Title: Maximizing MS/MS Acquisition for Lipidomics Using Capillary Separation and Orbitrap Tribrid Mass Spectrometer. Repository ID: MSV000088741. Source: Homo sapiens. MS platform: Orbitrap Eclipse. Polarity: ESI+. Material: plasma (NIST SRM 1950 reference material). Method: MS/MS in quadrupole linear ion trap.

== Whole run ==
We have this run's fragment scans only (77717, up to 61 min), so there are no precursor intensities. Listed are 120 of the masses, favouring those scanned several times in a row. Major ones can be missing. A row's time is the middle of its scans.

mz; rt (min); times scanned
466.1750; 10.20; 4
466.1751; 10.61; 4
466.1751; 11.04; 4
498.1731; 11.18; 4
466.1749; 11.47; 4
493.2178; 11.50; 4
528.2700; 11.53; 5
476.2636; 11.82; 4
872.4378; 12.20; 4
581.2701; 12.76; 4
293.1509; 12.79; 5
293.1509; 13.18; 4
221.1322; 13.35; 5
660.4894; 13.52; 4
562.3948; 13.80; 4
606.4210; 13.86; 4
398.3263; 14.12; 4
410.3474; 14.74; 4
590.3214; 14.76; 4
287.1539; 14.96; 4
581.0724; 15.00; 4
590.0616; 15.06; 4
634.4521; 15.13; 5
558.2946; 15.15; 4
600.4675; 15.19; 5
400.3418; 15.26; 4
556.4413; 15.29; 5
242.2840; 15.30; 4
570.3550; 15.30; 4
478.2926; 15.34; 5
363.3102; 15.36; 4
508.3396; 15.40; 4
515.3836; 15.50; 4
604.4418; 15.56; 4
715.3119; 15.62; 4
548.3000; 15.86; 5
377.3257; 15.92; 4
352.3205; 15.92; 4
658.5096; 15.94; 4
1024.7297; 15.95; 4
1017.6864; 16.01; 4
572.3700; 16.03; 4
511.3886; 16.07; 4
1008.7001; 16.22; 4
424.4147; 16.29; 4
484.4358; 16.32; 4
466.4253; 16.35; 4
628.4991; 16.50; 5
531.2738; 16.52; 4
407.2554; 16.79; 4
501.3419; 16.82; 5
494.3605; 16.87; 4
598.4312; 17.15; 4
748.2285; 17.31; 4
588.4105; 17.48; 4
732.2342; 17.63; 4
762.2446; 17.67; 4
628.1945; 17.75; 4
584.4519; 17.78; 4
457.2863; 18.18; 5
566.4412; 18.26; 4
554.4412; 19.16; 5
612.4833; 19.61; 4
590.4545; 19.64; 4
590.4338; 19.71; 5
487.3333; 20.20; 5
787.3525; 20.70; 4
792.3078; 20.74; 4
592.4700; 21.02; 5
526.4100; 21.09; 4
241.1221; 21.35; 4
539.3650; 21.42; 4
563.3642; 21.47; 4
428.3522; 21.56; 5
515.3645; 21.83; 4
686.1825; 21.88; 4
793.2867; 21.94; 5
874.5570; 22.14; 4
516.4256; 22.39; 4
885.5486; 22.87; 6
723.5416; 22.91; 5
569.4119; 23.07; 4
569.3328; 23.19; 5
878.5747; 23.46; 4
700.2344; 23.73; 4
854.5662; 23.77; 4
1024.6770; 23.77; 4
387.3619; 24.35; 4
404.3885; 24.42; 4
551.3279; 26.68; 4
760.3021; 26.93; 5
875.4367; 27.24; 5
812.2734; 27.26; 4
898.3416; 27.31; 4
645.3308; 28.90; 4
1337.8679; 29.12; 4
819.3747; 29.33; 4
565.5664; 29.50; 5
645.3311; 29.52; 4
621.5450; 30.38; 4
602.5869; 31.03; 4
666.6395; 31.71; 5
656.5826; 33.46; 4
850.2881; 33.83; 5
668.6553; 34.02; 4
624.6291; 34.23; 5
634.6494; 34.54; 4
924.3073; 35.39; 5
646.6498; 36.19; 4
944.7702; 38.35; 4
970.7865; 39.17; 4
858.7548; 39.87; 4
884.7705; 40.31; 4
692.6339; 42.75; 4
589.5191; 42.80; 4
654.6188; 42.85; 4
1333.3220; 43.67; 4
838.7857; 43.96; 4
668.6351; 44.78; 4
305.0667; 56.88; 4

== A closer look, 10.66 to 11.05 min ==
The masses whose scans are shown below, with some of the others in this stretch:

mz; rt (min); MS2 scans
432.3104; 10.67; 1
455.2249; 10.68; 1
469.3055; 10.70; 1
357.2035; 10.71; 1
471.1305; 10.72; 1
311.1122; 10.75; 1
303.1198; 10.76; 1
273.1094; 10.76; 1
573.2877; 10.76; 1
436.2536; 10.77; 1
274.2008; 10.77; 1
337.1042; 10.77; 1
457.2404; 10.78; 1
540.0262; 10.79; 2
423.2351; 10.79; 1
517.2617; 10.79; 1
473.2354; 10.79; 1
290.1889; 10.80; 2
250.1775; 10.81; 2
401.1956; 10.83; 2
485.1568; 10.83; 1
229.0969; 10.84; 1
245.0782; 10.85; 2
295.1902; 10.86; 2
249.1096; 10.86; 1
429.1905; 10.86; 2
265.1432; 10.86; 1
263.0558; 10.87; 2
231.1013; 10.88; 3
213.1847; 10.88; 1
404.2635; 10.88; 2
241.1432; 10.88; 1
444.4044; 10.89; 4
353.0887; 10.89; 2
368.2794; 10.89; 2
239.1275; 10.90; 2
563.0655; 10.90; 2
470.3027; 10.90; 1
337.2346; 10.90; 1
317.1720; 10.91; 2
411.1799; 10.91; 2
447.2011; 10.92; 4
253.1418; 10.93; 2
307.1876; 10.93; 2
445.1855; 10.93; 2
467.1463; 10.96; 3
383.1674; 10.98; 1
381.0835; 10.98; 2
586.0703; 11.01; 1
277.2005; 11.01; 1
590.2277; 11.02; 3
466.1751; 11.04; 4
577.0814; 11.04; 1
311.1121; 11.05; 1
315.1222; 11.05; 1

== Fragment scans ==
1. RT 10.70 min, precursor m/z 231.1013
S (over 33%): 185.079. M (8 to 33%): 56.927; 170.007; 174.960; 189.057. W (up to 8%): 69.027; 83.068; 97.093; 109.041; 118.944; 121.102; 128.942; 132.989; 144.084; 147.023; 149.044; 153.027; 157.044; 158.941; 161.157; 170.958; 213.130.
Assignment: Ion formula C14H15O3+; adduct and structure open. A better scan would help confirm this. Much of the strong signal is not assigned to this ion.

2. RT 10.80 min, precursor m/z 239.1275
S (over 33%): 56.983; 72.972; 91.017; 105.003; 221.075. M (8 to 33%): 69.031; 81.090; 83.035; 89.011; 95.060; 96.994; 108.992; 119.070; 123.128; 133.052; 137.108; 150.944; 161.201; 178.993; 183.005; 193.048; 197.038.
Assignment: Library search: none. Formula: undetermined.

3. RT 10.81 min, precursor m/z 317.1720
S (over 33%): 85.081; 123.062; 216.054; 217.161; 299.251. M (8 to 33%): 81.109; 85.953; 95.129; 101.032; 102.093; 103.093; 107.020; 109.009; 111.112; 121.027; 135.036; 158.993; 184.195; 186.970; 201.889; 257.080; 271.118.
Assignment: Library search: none. Formula: undetermined.

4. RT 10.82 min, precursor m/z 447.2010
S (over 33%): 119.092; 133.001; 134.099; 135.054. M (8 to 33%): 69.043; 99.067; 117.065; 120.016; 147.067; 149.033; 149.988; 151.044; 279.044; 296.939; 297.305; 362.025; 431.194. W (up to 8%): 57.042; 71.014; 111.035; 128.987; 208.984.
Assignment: Ion formula C24H31O8+; adduct and structure open. A better scan would help confirm this. Much of the strong signal is not assigned to this ion.

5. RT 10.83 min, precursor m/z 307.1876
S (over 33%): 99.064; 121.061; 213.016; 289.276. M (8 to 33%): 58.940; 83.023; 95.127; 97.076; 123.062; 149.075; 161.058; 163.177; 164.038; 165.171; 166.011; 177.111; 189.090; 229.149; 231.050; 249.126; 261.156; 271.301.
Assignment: Best ion formula, uncertain: C16H28NaO4+. This ion alone may not settle the call.

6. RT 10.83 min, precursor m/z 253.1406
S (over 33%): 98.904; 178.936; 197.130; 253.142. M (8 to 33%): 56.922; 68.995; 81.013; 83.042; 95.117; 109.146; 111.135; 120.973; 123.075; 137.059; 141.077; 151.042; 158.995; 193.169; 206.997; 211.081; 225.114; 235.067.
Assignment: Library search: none. Formula: undetermined.

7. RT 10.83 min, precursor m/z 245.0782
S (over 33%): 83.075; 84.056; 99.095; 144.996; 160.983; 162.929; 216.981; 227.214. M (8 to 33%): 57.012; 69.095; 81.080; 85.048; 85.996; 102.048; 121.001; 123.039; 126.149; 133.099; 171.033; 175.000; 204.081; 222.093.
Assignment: Best ion formula, uncertain: C12H14NaO4+. Much of the strong signal is not assigned to this ion.

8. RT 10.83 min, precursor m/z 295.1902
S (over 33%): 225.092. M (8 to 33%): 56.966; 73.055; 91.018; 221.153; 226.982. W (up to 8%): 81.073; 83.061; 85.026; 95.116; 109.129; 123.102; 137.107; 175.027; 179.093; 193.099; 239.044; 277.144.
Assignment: Reads as siloxane background ion. A better scan would help confirm this. Confidence 0.93.

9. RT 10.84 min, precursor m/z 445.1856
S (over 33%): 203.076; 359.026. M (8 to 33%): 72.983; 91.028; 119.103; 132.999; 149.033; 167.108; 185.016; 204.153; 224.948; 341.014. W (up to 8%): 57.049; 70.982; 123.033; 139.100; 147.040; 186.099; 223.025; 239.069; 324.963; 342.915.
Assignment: Reads as siloxane background ion. A better scan would help confirm this. Confidence 0.93.

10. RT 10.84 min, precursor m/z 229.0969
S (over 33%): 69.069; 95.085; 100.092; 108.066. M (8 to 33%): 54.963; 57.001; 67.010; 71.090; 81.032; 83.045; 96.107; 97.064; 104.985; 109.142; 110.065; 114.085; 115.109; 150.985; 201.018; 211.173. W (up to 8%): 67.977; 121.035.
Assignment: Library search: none. Formula: undetermined.

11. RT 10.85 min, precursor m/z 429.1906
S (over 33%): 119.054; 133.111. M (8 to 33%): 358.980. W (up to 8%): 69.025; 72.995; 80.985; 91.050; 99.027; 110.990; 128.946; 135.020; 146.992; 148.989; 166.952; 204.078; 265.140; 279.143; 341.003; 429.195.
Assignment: Best ion formula, uncertain: C24H29O7+. This ion alone may not settle the call. Much of the strong signal is not assigned to this ion.

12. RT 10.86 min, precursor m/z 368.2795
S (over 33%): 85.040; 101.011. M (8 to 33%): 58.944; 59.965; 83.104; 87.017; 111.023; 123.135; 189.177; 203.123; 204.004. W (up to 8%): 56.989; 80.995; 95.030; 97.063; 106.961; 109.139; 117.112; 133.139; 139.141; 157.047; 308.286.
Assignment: Best ion formula, uncertain: C21H38NO4+.

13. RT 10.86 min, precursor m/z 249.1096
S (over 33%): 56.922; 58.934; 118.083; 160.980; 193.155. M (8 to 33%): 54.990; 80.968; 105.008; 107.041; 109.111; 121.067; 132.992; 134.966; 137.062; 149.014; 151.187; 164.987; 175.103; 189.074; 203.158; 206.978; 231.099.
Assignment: Ion formula C12H18NaO4+; adduct and structure open. This ion alone may not settle the call. Much of the strong signal is not assigned to this ion.

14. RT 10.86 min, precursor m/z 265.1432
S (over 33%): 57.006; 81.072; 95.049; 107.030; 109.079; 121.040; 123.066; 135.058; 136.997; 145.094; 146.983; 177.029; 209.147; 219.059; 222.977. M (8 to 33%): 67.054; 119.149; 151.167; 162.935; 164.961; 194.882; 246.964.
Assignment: Best ion formula, uncertain: C15H21O4+.

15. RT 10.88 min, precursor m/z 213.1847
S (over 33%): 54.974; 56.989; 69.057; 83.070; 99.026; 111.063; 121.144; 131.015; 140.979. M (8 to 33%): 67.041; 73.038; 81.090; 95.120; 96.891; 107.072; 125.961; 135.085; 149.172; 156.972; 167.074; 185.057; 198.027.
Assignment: Best ion formula, uncertain: C13H25O2+. Much of the strong signal is not assigned to this ion.

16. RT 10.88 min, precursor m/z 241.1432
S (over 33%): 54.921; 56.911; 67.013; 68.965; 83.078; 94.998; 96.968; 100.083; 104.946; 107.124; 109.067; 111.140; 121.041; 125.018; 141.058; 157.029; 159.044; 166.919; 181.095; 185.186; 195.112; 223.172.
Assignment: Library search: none. Formula: undetermined.

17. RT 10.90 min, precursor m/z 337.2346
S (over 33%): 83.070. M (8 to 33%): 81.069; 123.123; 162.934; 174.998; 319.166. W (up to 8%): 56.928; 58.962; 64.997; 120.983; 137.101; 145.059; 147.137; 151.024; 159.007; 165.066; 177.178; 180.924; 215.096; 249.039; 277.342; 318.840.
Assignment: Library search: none. Formula: undetermined.

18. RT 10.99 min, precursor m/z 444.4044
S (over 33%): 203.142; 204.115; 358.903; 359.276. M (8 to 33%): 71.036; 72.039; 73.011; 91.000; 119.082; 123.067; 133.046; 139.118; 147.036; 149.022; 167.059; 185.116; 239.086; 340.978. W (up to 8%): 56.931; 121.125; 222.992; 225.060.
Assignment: Best ion formula, uncertain: C26H54NO4+. Much of the strong signal is not assigned to this ion.

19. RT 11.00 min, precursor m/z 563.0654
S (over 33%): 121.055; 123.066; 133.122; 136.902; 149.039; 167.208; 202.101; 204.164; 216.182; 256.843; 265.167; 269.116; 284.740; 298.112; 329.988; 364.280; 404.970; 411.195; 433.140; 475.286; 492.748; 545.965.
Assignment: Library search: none. Formula: undetermined.

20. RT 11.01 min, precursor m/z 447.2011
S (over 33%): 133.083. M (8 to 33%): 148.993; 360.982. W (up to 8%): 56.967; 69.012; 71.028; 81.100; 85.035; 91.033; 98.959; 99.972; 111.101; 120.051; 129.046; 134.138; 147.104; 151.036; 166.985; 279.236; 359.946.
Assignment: Best ion formula, uncertain: C24H31O8+. A better scan would help confirm this. Much of the strong signal is not assigned to this ion.

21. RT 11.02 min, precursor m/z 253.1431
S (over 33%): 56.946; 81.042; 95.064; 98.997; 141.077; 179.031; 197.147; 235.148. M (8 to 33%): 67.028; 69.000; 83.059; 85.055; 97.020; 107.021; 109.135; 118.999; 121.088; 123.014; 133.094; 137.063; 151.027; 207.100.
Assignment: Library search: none. Formula: undetermined. Mass differences fit C2H6O to 207.100.

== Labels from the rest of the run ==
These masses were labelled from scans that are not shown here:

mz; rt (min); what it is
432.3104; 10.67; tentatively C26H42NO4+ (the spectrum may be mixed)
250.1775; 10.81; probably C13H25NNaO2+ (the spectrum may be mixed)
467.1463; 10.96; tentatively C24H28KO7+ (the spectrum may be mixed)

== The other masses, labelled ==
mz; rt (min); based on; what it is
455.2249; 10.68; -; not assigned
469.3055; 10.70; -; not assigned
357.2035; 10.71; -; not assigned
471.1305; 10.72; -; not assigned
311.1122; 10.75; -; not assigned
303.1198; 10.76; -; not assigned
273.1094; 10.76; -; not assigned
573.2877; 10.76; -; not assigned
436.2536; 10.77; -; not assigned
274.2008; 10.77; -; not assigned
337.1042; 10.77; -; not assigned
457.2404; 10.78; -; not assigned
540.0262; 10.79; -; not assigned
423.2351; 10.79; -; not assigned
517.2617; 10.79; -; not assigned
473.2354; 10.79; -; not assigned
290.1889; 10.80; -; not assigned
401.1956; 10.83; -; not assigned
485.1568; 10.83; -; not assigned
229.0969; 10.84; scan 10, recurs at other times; not assigned (perhaps background, or a peak's tail)
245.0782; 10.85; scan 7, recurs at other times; tentatively C12H14NaO4+ (the spectrum may be mixed) (perhaps background, or a peak's tail)
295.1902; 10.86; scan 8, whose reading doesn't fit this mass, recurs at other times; not assigned (perhaps background, or a peak's tail)
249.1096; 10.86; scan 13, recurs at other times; probably C12H18NaO4+ (the spectrum may be mixed) (perhaps background, or a peak's tail)
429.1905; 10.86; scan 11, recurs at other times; tentatively C24H29O7+ (the spectrum may be mixed) (perhaps background, or a peak's tail)
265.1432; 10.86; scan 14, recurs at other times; tentatively C15H21O4+ (perhaps background, or a peak's tail)
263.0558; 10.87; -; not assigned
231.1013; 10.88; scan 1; probably C14H15O3+ (the spectrum may be mixed)
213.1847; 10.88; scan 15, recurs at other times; tentatively C13H25O2+ (the spectrum may be mixed) (perhaps background, or a peak's tail)
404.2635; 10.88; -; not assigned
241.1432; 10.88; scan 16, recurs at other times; not assigned (perhaps background, or a peak's tail)
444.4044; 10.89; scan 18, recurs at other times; tentatively C26H54NO4+ (the spectrum may be mixed) (perhaps background, or a peak's tail)
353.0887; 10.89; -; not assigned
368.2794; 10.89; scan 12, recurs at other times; tentatively C21H38NO4+ (perhaps background, or a peak's tail)
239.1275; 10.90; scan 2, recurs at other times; not assigned (perhaps background, or a peak's tail)
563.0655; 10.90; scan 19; not assigned
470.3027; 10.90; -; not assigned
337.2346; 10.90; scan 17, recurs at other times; not assigned (perhaps background, or a peak's tail)
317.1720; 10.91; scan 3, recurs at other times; not assigned (perhaps background, or a peak's tail)
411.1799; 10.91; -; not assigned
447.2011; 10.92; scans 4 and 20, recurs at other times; probably C24H31O8+ (the spectrum may be mixed) (perhaps background, or a peak's tail)
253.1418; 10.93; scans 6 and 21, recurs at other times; not assigned (perhaps background, or a peak's tail)
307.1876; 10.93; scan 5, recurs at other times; tentatively C16H28NaO4+ (perhaps background, or a peak's tail)
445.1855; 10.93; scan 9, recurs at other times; probably a siloxane background ion (perhaps background, or a peak's tail)
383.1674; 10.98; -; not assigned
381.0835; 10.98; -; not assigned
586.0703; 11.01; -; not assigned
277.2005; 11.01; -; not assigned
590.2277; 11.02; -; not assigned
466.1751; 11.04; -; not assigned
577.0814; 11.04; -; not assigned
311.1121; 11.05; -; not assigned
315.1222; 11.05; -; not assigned